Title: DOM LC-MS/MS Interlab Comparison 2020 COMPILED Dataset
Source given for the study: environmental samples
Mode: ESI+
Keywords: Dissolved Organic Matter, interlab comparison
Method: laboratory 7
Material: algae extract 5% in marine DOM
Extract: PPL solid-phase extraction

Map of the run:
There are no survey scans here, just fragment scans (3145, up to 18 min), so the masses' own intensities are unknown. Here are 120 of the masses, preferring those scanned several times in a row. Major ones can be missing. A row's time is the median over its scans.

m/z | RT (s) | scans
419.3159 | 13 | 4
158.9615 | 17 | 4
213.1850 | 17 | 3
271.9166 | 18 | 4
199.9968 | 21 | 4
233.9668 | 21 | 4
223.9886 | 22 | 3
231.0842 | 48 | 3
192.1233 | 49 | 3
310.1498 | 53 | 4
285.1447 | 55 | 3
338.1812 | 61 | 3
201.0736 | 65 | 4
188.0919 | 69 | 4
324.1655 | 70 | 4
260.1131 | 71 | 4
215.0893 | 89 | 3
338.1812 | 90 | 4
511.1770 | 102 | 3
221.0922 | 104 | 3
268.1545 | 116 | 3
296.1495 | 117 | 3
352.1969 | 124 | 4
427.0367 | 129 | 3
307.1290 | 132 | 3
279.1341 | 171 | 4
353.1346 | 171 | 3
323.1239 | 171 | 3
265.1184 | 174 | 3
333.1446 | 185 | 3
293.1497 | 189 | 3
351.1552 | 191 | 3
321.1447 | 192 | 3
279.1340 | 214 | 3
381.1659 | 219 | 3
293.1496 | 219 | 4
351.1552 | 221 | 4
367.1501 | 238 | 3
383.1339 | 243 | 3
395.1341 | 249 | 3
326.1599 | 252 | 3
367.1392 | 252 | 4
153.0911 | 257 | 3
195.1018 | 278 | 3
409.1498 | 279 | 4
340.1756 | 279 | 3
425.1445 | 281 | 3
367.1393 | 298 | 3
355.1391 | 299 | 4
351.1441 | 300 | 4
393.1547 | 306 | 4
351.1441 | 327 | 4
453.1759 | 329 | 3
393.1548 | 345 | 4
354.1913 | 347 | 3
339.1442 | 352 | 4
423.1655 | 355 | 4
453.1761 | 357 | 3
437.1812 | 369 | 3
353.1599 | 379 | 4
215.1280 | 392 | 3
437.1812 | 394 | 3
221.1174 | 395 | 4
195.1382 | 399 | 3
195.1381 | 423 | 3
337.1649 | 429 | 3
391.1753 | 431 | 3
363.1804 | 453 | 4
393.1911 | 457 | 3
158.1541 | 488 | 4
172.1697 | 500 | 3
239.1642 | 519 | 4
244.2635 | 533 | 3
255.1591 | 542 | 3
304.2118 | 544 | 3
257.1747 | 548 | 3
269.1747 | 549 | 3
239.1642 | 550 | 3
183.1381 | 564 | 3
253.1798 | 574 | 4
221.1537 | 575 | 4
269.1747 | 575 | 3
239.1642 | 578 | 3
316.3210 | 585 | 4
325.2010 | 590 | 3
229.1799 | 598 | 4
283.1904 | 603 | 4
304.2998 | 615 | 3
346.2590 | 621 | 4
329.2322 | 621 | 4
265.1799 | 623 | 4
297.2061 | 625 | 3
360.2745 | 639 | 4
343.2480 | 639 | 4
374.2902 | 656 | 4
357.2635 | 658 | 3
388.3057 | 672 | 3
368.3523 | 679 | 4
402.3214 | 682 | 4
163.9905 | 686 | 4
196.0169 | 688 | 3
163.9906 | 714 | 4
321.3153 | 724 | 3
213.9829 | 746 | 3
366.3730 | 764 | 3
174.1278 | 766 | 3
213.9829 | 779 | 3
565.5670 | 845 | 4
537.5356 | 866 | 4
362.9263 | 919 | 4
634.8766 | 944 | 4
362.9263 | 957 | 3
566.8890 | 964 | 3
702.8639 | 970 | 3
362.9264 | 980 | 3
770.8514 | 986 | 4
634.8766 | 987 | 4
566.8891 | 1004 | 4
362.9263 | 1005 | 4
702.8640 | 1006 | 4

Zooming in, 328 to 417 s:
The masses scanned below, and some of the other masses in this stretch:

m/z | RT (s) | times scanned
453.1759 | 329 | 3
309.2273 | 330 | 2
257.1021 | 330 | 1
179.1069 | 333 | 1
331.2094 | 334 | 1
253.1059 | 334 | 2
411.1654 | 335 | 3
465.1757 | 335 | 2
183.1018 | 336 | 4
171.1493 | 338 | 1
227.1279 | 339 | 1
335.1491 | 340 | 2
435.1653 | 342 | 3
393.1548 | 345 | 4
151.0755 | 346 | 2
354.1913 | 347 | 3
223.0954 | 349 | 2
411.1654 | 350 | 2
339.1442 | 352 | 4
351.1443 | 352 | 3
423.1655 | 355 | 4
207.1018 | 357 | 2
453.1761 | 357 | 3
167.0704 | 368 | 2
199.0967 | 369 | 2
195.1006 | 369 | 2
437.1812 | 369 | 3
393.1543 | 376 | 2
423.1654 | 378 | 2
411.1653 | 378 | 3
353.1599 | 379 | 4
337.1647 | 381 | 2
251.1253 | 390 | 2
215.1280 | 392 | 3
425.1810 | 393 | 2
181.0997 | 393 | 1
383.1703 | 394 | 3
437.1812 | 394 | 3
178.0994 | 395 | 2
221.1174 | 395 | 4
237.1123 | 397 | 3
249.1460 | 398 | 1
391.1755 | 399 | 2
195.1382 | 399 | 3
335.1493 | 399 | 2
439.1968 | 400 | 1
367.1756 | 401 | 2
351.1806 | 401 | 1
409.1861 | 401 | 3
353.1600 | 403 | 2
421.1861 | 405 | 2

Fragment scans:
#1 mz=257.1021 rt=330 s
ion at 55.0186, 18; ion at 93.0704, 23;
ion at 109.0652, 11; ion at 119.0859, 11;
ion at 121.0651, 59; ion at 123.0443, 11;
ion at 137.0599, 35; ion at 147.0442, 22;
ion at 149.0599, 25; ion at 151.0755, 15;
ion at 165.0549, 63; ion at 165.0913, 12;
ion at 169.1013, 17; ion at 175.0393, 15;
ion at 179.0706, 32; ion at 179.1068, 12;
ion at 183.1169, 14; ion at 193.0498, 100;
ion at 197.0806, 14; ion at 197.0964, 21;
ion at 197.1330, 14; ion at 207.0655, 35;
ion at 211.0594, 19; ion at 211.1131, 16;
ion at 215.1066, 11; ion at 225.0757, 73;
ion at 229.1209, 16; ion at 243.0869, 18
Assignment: Likely formula C12H16O6 ([M+H]+, ion C12H17O6+). (p = 0.83).
Assigned peaks: 55.0186: C3H3O+; 93.0704: C7H9+ (C5H8O6 lost); 109.0652: C7H9O+ (C5H8O5 lost); 119.0859: C9H11+ (C3H6O6 lost); 121.0651: C8H9O+ (C4H8O5 lost); 123.0443: C7H7O2+ (C5H10O4 lost); 137.0599: C8H9O2+ (C4H8O4 lost); 147.0442: C9H7O2+; 149.0599: C9H9O2+ (C3H8O4 lost); 151.0755: C9H11O2+ (C3H6O4 lost); 165.0549: C9H9O3+ (C3H8O3 lost); 165.0913: C10H13O2+ (C2H4O4 lost); 175.0393: C10H7O3+; 179.0706: C10H11O3+ (C2H6O3 lost); 179.1068: C11H15O2+ (CH2O4 lost); 193.0498: C10H9O4+; 197.0806: C10H13O4+ (C2H4O2 lost); 207.0655: C11H11O4+; 225.0757: C11H13O5+ (CH4O lost); 243.0869: C11H15O6+ (CH2 lost)

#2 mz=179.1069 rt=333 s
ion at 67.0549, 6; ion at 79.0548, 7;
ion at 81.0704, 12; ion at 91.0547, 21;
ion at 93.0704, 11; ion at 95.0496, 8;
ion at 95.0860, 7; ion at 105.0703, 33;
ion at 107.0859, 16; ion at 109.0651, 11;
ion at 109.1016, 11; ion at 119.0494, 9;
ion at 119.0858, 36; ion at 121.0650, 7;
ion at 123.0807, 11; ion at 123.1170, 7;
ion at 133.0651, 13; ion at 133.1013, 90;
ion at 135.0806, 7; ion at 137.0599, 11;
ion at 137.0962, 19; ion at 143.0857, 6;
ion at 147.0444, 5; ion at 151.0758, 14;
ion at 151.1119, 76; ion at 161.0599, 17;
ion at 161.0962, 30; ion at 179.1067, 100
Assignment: Composition C11H15O2+; not identified further. (p = 1.00).
Assigned peaks: 67.0549: C5H7+ (C6H8O2 lost); 79.0548: C6H7+ (C5H8O2 lost); 81.0704: C6H9+ (C5H6O2 lost); 91.0547: C7H7+ (C4H8O2 lost); 93.0704: C7H9+ (C4H6O2 lost); 95.0496: C6H7O+ (C5H8O lost); 95.0860: C7H11+ (C4H4O2 lost); 105.0703: C8H9+ (C3H6O2 lost); 107.0859: C8H11+ (C3H4O2 lost); 109.0651: C7H9O+ (C4H6O lost); 109.1016: C8H13+ (C3H2O2 lost); 119.0494: C8H7O+ (C3H8O lost); 119.0858: C9H11+ (C2H4O2 lost); 121.0650: C8H9O+ (C3H6O lost); 123.0807: C8H11O+ (C3H4O lost); 123.1170: C9H15+ (C2O2 lost); 133.0651: C9H9O+ (C2H6O lost); 133.1013: C10H13+ (CH2O2 lost); 135.0806: C9H11O+ (C2H4O lost); 137.0599: C8H9O2+ (C3H6 lost); 137.0962: C9H13O+ (C2H2O lost); 143.0857: C11H11+ (2 H2O lost); 151.0758: C9H11O2+ (C2H4 lost); 151.1119: C10H15O+ (CO lost); 161.0962: C11H13O+ (H2O lost); 179.1067: C11H15O2+ (precursor)

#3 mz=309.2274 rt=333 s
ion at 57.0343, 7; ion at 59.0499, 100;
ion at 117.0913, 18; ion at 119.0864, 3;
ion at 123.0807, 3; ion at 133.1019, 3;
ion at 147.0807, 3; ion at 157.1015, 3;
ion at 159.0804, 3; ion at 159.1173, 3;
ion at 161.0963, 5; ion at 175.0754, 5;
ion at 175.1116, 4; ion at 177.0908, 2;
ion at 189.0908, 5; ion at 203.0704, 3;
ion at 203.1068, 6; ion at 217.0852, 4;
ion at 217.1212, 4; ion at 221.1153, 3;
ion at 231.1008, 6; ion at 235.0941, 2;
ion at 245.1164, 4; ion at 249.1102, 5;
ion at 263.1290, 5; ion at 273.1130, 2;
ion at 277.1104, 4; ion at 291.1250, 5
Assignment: Likely formula C15H32O6 ([M+H]+, ion C15H33O6+). (p = 0.99). Likely class: Organooxygen compounds.
Assigned peaks: 57.0343: C3H5O+; 59.0499: C3H7O+; 117.0913: C6H13O2+ (C9H20O4 lost); 161.0963: C11H13O+

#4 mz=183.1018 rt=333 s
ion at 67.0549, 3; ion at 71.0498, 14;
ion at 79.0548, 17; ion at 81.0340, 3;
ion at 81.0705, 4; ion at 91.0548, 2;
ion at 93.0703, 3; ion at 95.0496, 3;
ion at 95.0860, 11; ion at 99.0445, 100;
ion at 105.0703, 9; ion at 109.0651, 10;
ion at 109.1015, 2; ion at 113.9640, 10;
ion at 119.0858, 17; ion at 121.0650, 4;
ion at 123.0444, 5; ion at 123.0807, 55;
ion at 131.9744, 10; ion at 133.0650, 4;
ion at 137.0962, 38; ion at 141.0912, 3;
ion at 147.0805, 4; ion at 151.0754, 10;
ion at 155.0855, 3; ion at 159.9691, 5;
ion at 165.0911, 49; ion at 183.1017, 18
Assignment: Composition C10H15O3+; not identified further. (p = 1.00).
Assigned peaks: 71.0498: C4H7O+ (C6H8O2 lost); 79.0548: C6H7+ (C4H8O3 lost); 95.0860: C7H11+ (C3H4O3 lost); 99.0445: C5H7O2+ (C5H8O lost); 105.0703: C8H9+ (C2H6O3 lost); 109.0651: C7H9O+ (C3H6O2 lost); 119.0858: C9H11+ (CH2O2 + H2O lost); 121.0650: C8H9O+ (C2H6O2 lost); 123.0444: C7H7O2+ (C3H8O lost); 123.0807: C8H11O+ (C2H4O2 lost); 137.0962: C9H13O+ (CH2O2 lost); 147.0805: C10H11O+ (2 H2O lost); 151.0754: C9H11O2+ (CH4O lost); 165.0911: C10H13O2+ (H2O lost); 183.1017: C10H15O3+ (precursor)

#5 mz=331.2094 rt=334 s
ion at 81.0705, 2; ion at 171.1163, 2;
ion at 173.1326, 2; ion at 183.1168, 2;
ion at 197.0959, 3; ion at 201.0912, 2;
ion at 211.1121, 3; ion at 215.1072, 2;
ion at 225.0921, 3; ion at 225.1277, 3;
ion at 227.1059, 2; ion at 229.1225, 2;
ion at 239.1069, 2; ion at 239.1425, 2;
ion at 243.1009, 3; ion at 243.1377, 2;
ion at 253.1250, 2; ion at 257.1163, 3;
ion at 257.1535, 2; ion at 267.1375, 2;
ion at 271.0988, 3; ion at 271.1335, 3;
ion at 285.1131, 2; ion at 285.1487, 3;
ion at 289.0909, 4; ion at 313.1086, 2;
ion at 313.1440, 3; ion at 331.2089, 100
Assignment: Comes out with scan 3, and the two masses fit one molecule, C15H32O6, as [M+H]+ there and [M+Na]+ here. That would make the ion C15H32NaO6+.

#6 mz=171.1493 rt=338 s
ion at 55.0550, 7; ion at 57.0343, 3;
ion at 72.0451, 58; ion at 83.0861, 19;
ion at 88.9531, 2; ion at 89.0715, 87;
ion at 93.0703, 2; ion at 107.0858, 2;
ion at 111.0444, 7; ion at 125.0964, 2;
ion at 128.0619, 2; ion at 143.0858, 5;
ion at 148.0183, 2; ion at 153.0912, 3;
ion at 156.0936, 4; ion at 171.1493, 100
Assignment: Likely formula C9H18N2O ([M+H]+, ion C9H19N2O+). (p = 0.91).
Structure candidates for C9H18N2O [M+H]+, most likely first: 3-Cyclohexyl-1,1-dimethylurea, CN(C)C(=O)NC1CCCCC1 (0.24); something else (0.76)
Assigned peaks: 55.0550: C4H7+ (C5H12N2O lost); 72.0451: C3H6NO+ (C6H13N lost); 83.0861: C6H11+ (C3H8N2O lost); 89.0715: C3H9N2O+ (C6H10 lost); 171.1493: C9H19N2O+ (precursor)

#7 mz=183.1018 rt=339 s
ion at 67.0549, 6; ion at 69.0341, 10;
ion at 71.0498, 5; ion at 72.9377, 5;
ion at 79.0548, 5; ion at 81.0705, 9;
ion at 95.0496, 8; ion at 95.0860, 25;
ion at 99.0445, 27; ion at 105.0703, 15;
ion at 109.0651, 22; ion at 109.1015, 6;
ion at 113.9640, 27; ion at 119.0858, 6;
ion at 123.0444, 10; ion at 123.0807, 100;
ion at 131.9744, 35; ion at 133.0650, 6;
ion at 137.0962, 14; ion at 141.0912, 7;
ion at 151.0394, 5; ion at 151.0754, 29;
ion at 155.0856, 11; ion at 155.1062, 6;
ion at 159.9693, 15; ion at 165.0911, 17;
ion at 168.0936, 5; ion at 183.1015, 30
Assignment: Composition C10H15O3+; not identified further. (p = 0.98).
Assigned peaks: 67.0549: C5H7+ (C5H8O3 lost); 69.0341: C4H5O+ (C6H10O2 lost); 71.0498: C4H7O+ (C6H8O2 lost); 79.0548: C6H7+ (C4H8O3 lost); 81.0705: C6H9+ (C4H6O3 lost); 95.0496: C6H7O+ (C4H8O2 lost); 95.0860: C7H11+ (C3H4O3 lost); 99.0445: C5H7O2+ (C5H8O lost); 105.0703: C8H9+ (C2H6O3 lost); 109.0651: C7H9O+ (C3H6O2 lost); 109.1015: C8H13+ (C2H2O3 lost); 119.0858: C9H11+ (CH2O2 + H2O lost); 123.0444: C7H7O2+ (C3H8O lost); 123.0807: C8H11O+ (C2H4O2 lost); 133.0650: C9H9O+; 137.0962: C9H13O+ (CH2O2 lost); 141.0912: C8H13O2+ (C2H2O lost); 151.0754: C9H11O2+ (CH4O lost); 155.1062: C9H15O2+ (CO lost); 165.0911: C10H13O2+ (H2O lost); 183.1015: C10H15O3+ (precursor)

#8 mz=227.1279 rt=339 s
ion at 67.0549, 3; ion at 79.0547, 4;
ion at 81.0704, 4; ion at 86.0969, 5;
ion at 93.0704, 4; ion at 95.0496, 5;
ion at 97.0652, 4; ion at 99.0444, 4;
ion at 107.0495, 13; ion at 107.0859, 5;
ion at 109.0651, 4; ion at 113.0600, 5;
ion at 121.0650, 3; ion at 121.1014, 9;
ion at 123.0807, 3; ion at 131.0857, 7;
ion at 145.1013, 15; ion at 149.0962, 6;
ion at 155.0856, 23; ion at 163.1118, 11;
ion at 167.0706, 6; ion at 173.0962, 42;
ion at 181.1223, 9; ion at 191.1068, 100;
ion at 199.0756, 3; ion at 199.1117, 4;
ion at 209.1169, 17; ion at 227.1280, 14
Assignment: Likely formula C12H18O4 ([M+H]+, ion C12H19O4+). (p = 0.93).
Assigned peaks: 79.0547: C6H7+ (C6H12O4 lost); 95.0496: C6H7O+ (C6H12O3 lost); 99.0444: C5H7O2+ (C7H12O2 lost); 107.0495: C7H7O+ (C5H12O3 lost); 107.0859: C8H11+ (C4H8O4 lost); 113.0600: C6H9O2+ (C6H10O2 lost); 121.1014: C9H13+ (C3H6O4 lost); 131.0857: C10H11+; 145.1013: C11H13+; 149.0962: C10H13O+ (C2H6O3 lost); 155.0856: C12H11+; 163.1118: C11H15O+ (CH2O2 + H2O lost); 167.0706: C9H11O3+ (C3H8O lost); 173.0962: C12H13O+ (3 H2O lost); 181.1223: C11H17O2+ (CH2O2 lost); 191.1068: C12H15O2+ (2 H2O lost); 227.1280: C12H19O4+ (precursor)

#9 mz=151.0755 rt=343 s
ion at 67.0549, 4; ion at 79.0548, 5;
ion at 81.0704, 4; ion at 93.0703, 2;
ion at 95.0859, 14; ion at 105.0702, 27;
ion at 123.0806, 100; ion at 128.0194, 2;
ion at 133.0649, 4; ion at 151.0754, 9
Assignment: Composition C9H11O2+; not identified further. (p = 1.00).
Assigned peaks: 79.0548: C6H7+ (C3H4O2 lost); 95.0859: C7H11+ (C2O2 lost); 105.0702: C8H9+ (CH2O2 lost); 123.0806: C8H11O+ (CO lost); 133.0649: C9H9O+ (H2O lost); 151.0754: C9H11O2+ (precursor)

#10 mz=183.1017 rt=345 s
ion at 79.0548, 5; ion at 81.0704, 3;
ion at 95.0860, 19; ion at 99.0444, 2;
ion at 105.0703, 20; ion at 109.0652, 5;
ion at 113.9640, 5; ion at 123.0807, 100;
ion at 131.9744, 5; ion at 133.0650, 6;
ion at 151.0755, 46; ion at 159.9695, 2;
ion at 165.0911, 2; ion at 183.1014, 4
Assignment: Composition C10H15O3+; not identified further. (p = 1.00).
Assigned peaks: 79.0548: C6H7+ (C4H8O3 lost); 95.0860: C7H11+ (C3H4O3 lost); 105.0703: C8H9+ (C2H6O3 lost); 109.0652: C7H9O+ (C3H6O2 lost); 123.0807: C8H11O+ (C2H4O2 lost); 133.0650: C9H9O+; 151.0755: C9H11O2+ (CH4O lost); 183.1014: C10H15O3+ (precursor)

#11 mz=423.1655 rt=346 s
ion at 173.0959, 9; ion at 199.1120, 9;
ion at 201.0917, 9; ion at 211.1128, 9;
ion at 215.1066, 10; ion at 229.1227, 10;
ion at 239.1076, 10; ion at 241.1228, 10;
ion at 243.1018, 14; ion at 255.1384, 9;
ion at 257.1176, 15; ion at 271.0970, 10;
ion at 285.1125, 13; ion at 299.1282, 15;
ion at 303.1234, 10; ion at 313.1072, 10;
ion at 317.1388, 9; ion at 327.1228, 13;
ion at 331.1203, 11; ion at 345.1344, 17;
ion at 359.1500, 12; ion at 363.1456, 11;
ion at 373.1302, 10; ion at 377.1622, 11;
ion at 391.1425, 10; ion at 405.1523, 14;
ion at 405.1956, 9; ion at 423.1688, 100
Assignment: Composition C21H27O9+; not identified further. (p = 0.99).
Assigned peaks: 173.0959: C12H13O+; 199.1120: C14H15O+; 201.0917: C13H13O2+; 211.1128: C15H15O+; 215.1066: C14H15O2+; 229.1227: C15H17O2+ (C6H10O7 lost); 239.1076: C16H15O2+ (C5H12O7 lost); 241.1228: C16H17O2+ (C5H10O7 lost); 243.1018: C15H15O3+ (C6H12O6 lost); 255.1384: C17H19O2+ (C4H8O7 lost); 257.1176: C16H17O3+ (C5H10O6 lost); 271.0970: C16H15O4+ (C5H12O5 lost); 285.1125: C17H17O4+ (C4H10O5 lost); 299.1282: C18H19O4+ (C3H8O5 lost); 303.1234: C17H19O5+ (C4H8O4 lost); 313.1072: C18H17O5+; 317.1388: C18H21O5+ (C3H6O4 lost); 327.1228: C19H19O5+; 345.1344: C19H21O6+ (C2H6O3 lost); 359.1500: C20H23O6+ (CH2O2 + H2O lost); 363.1456: C19H23O7+ (C2H4O2 lost); 373.1302: C20H21O7+; 423.1688: C21H27O9+ (precursor)

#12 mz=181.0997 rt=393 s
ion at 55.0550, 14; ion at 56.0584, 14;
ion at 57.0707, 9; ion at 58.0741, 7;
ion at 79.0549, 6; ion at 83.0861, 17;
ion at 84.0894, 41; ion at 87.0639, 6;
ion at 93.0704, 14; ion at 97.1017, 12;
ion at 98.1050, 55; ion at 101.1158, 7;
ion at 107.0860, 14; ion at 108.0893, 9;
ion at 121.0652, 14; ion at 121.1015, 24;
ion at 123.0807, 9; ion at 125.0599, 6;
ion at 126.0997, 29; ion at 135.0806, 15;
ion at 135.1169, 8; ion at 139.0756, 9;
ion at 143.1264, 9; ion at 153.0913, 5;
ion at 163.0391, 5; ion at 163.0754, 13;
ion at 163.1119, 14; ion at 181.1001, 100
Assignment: Small ions: 107.0860 C8H11+, 93.0704 C7H9+, 83.0861 C6H11+, 79.0549 C6H7+. No confident formula. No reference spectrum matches.

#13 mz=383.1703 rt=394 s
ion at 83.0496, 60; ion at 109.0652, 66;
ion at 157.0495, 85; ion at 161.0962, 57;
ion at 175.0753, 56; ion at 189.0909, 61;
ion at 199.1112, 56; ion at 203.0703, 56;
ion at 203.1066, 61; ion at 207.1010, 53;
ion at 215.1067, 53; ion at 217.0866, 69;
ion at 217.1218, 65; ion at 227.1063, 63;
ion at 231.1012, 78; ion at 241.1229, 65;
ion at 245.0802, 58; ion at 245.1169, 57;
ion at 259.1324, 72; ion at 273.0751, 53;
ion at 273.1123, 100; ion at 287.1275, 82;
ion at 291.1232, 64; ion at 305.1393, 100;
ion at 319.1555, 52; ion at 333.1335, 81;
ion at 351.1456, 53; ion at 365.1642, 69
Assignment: Likely formula C19H26O8 ([M+H]+, ion C19H27O8+). (p = 0.90).
Assigned peaks: 83.0496: C5H7O+; 109.0652: C7H9O+; 157.0495: C7H9O4+; 161.0962: C11H13O+; 175.0753: C11H11O2+; 189.0909: C12H13O2+ (C7H14O6 lost); 203.0703: C12H11O3+ (C7H16O5 lost); 203.1066: C13H15O2+ (C6H12O6 lost); 215.1067: C14H15O2+ (C5H12O6 lost); 217.0866: C13H13O3+ (C6H14O5 lost); 241.1229: C16H17O2+; 273.1123: C16H17O4+; 291.1232: C16H19O5+ (C3H8O3 lost); 305.1393: C17H21O5+ (C2H6O3 lost); 319.1555: C18H23O5+ (CH2O2 + H2O lost); 333.1335: C18H21O6+; 351.1456: C18H23O7+ (CH4O lost)

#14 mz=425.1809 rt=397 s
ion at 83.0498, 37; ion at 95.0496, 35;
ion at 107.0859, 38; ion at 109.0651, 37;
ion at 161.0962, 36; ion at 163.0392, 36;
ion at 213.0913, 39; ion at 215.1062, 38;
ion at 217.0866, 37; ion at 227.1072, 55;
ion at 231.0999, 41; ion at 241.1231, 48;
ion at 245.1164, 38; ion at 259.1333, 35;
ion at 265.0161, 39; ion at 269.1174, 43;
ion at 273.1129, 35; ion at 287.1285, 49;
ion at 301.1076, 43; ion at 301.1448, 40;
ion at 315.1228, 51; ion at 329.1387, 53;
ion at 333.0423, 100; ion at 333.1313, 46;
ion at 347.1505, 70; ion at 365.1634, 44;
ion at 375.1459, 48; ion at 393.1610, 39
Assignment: Best ion formula, uncertain: C21H29O9+. (p = 0.82).
Assigned peaks: 83.0498: C5H7O+; 95.0496: C6H7O+; 107.0859: C8H11+; 109.0651: C7H9O+; 161.0962: C11H13O+; 163.0392: C9H7O3+; 213.0913: C14H13O2+; 217.0866: C13H13O3+; 227.1072: C15H15O2+ (C6H14O7 lost); 241.1231: C16H17O2+ (C5H12O7 lost); 259.1333: C16H19O3+ (C5H10O6 lost); 273.1129: C16H17O4+ (C5H12O5 lost); 287.1285: C17H19O4+ (C4H10O5 lost); 301.1448: C18H21O4+ (C3H8O5 lost); 315.1228: C18H19O5+; 329.1387: C19H21O5+; 347.1505: C19H23O6+ (C2H6O3 lost); 375.1459: C20H23O7+

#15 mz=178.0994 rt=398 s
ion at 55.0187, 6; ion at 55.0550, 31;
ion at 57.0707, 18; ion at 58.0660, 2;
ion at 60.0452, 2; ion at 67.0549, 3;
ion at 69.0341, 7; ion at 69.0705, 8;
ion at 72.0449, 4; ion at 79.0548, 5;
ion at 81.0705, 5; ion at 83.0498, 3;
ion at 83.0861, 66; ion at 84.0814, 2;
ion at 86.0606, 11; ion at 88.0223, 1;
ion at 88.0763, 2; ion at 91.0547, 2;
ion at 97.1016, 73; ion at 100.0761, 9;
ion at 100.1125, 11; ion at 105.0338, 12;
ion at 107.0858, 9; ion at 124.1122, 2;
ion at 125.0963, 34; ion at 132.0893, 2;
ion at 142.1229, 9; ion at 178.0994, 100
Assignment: Likely formula C8H16ClNO ([M+H]+, ion C8H17ClNO+). (p = 0.89).
Structure candidates for C8H16ClNO [M+H]+, most likely first: 8-chlorooctanamide, NC(=O)CCCCCCCCl (0.34); 3-chlorooctanamide, CCCCCC(Cl)CC(N)=O (0.06); something else (0.60)
Assigned peaks: 55.0187: C3H3O+; 55.0550: C4H7+ (C4H10ClNO lost); 57.0707: C4H9+ (C4H8ClNO lost); 67.0549: C5H7+; 69.0341: C4H5O+; 69.0705: C5H9+ (C3H8ClNO lost); 72.0449: C3H6NO+ (C5H11Cl lost); 79.0548: C6H7+; 81.0705: C6H9+; 83.0498: C5H7O+; 83.0861: C6H11+ (C2H6ClNO lost); 86.0606: C4H8NO+ (C4H9Cl lost); 97.1016: C7H13+ (CH4ClNO lost); 100.0761: C5H10NO+ (C3H7Cl lost); 100.1125: C6H14N+ (C2H3ClO lost); 142.1229: C8H16NO+ (HCl lost); 178.0994: C8H17ClNO+ (precursor)

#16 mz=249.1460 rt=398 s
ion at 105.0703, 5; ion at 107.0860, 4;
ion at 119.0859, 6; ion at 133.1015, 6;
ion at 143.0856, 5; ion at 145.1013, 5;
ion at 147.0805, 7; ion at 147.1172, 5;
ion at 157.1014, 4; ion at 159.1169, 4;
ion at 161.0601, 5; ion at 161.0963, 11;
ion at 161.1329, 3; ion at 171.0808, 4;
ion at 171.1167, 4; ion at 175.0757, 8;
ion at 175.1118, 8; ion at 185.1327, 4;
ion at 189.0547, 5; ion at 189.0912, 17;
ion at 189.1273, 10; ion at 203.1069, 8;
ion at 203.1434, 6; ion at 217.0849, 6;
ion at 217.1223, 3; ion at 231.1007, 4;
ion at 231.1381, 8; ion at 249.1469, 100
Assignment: Likely formula C13H22O3 ([M+Na]+, ion C13H22NaO3+). Another ion of the same compound would help confirm this. (p = 0.85).
Assigned peaks: 105.0703: C8H9+; 107.0860: C8H11+ (C5H11NaO3 lost); 119.0859: C9H11+; 133.1015: C10H13+; 143.0856: C11H11+; 145.1013: C11H13+; 147.0805: C10H11O+; 147.1172: C11H15+; 157.1014: C12H13+; 159.1169: C12H15+; 161.0963: C11H13O+; 161.1329: C12H17+; 171.1167: C13H15+; 175.1118: C12H15O+; 189.1273: C13H17O+; 249.1469: C13H22NaO3+ (precursor)

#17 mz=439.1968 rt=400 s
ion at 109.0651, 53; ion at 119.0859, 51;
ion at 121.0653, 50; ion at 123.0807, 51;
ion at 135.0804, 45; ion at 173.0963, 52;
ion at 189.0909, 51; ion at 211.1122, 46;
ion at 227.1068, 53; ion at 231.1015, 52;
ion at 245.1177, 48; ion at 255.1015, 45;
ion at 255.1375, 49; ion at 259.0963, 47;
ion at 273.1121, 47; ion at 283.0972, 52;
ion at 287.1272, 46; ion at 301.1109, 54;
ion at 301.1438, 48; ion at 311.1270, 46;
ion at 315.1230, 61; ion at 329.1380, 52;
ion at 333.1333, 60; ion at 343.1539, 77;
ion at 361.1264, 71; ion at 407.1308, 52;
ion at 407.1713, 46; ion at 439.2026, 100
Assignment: Composition C22H31O9+; not identified further. Another ion of the same compound would help confirm this. (p = 0.94).
Assigned peaks: 109.0651: C7H9O+; 119.0859: C9H11+; 121.0653: C8H9O+; 123.0807: C8H11O+; 135.0804: C9H11O+; 173.0963: C12H13O+; 189.0909: C12H13O2+; 211.1122: C15H15O+; 227.1068: C15H15O2+; 231.1015: C14H15O3+; 245.1177: C15H17O3+ (C7H14O6 lost); 259.0963: C15H15O4+ (C7H16O5 lost); 273.1121: C16H17O4+ (C6H14O5 lost); 301.1438: C18H21O4+ (C4H10O5 lost); 333.1333: C18H21O6+ (C4H10O3 lost); 407.1713: C21H27O8+ (CH4O lost); 439.2026: C22H31O9+ (precursor)

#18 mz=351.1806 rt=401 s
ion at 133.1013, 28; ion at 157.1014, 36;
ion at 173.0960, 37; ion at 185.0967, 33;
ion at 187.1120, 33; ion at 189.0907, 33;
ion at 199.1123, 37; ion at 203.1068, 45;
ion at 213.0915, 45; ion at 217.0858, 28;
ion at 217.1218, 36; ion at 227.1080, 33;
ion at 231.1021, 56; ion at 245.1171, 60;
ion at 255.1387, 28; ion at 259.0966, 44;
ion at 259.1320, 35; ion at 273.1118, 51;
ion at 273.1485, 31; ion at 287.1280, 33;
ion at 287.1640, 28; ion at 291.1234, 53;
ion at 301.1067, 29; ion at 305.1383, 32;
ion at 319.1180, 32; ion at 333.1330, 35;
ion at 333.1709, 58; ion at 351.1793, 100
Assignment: Likely formula C19H26O6 ([M+H]+, ion C19H27O6+). (p = 0.83).
Assigned peaks: 133.1013: C10H13+; 157.1014: C12H13+ (C7H14O6 lost); 173.0960: C12H13O+ (C7H14O5 lost); 185.0967: C13H13O+ (C6H14O5 lost); 187.1120: C13H15O+ (C6H12O5 lost); 189.0907: C12H13O2+ (C7H14O4 lost); 199.1123: C14H15O+ (C5H12O5 lost); 203.1068: C13H15O2+ (C6H12O4 lost); 217.0858: C13H13O3+ (C6H14O3 lost); 231.1021: C14H15O3+ (C5H12O3 lost); 245.1171: C15H17O3+ (C4H10O3 lost); 255.1387: C17H19O2+; 273.1485: C17H21O3+ (C2H6O3 lost); 287.1280: C17H19O4+; 291.1234: C16H19O5+ (C3H8O lost); 333.1709: C19H25O5+ (H2O lost); 351.1793: C19H27O6+ (precursor)

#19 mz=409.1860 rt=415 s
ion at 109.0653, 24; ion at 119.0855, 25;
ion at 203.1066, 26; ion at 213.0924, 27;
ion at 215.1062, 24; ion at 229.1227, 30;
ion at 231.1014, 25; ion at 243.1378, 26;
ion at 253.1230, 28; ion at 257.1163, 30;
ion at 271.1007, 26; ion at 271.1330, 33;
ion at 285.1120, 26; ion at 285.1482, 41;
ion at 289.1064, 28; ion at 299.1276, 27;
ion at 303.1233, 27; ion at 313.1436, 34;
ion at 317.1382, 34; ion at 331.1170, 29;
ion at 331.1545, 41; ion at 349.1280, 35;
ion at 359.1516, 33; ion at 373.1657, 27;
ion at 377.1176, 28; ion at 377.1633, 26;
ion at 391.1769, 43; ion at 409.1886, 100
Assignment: Likely formula C21H28O8 ([M+H]+, ion C21H29O8+). (p = 0.93).
Assigned peaks: 109.0653: C7H9O+; 119.0855: C9H11+; 203.1066: C13H15O2+; 213.0924: C14H13O2+ (C7H16O6 lost); 229.1227: C15H17O2+ (C6H12O6 lost); 231.1014: C14H15O3+ (C7H14O5 lost); 243.1378: C16H19O2+ (C5H10O6 lost); 271.1330: C17H19O3+ (C4H10O5 lost); 303.1233: C17H19O5+ (C4H10O3 lost); 313.1436: C19H21O4+; 331.1545: C19H23O5+ (C2H6O3 lost); 373.1657: C21H25O6+ (2 H2O lost); 391.1769: C21H27O7+ (H2O lost); 409.1886: C21H29O8+ (precursor)

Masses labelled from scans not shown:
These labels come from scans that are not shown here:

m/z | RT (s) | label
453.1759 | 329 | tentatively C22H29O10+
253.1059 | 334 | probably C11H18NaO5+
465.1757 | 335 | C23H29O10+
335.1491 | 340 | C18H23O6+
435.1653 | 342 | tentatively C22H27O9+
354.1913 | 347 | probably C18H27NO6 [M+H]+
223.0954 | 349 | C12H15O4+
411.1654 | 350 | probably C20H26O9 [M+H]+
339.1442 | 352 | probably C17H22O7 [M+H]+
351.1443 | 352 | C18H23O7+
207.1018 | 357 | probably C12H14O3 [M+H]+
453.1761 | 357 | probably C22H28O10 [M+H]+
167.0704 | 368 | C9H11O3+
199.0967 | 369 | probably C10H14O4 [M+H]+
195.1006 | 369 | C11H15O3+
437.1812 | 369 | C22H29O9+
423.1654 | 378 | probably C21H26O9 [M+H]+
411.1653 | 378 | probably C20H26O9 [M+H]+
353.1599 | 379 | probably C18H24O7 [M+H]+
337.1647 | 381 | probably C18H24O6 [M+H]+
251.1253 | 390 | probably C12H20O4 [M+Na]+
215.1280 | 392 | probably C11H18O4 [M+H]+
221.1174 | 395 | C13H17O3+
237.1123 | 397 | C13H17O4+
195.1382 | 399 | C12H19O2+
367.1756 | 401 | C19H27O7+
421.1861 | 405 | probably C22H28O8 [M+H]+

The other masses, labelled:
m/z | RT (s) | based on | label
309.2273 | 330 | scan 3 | probably C15H32O6 [M+H]+
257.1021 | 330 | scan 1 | probably C12H16O6 [M+H]+
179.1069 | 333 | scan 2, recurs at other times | C11H15O2+ (perhaps background, or a peak's tail)
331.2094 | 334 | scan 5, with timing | probably [M+Na]+ of the molecule that gives 309.2273 (C15H32O6)
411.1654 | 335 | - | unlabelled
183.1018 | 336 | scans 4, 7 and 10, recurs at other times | C10H15O3+ (perhaps background, or a peak's tail)
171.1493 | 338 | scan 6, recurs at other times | probably C9H18N2O [M+H]+ (perhaps background, or a peak's tail)
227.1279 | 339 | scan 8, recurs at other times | probably C12H18O4 [M+H]+ (perhaps background, or a peak's tail)
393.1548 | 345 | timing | probably [M+H-H2O]+ of the molecule that gives 411.1654 (C20H26O9)
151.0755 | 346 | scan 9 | C9H11O2+
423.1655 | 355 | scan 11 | C21H27O9+
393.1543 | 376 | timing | probably [M+H-H2O]+ of the molecule that gives 411.1653 (C20H26O9)
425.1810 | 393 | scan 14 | tentatively C21H29O9+
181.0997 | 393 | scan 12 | unlabelled
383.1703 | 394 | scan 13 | probably C19H26O8 [M+H]+
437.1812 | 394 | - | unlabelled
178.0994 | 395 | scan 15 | probably C8H16ClNO [M+H]+
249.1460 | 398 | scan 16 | probably C13H22O3 [M+Na]+
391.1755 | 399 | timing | probably [M+H-H2O]+ of the molecule that gives 409.1861 (C21H28O8)
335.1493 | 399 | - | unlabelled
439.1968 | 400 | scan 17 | probably C22H31O9+
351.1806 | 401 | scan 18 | probably C19H26O6 [M+H]+
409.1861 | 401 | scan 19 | probably C21H28O8 [M+H]+
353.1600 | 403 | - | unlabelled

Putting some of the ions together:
- At 330 s, 2 masses probably come from one molecule, C15H32O6: 309.2273 [M+H]+ and 331.2094 [M+Na]+.
- At 350 s, 2 masses probably come from one molecule, C20H26O9: 411.1654 [M+H]+ and 393.1548 [M+H-H2O]+.
- At 378 s, 2 masses probably come from one molecule, C20H26O9: 411.1653 [M+H]+ and 393.1543 [M+H-H2O]+.
- At 401 s, 2 masses probably come from one molecule, C21H28O8: 409.1861 [M+H]+ and 391.1755 [M+H-H2O]+.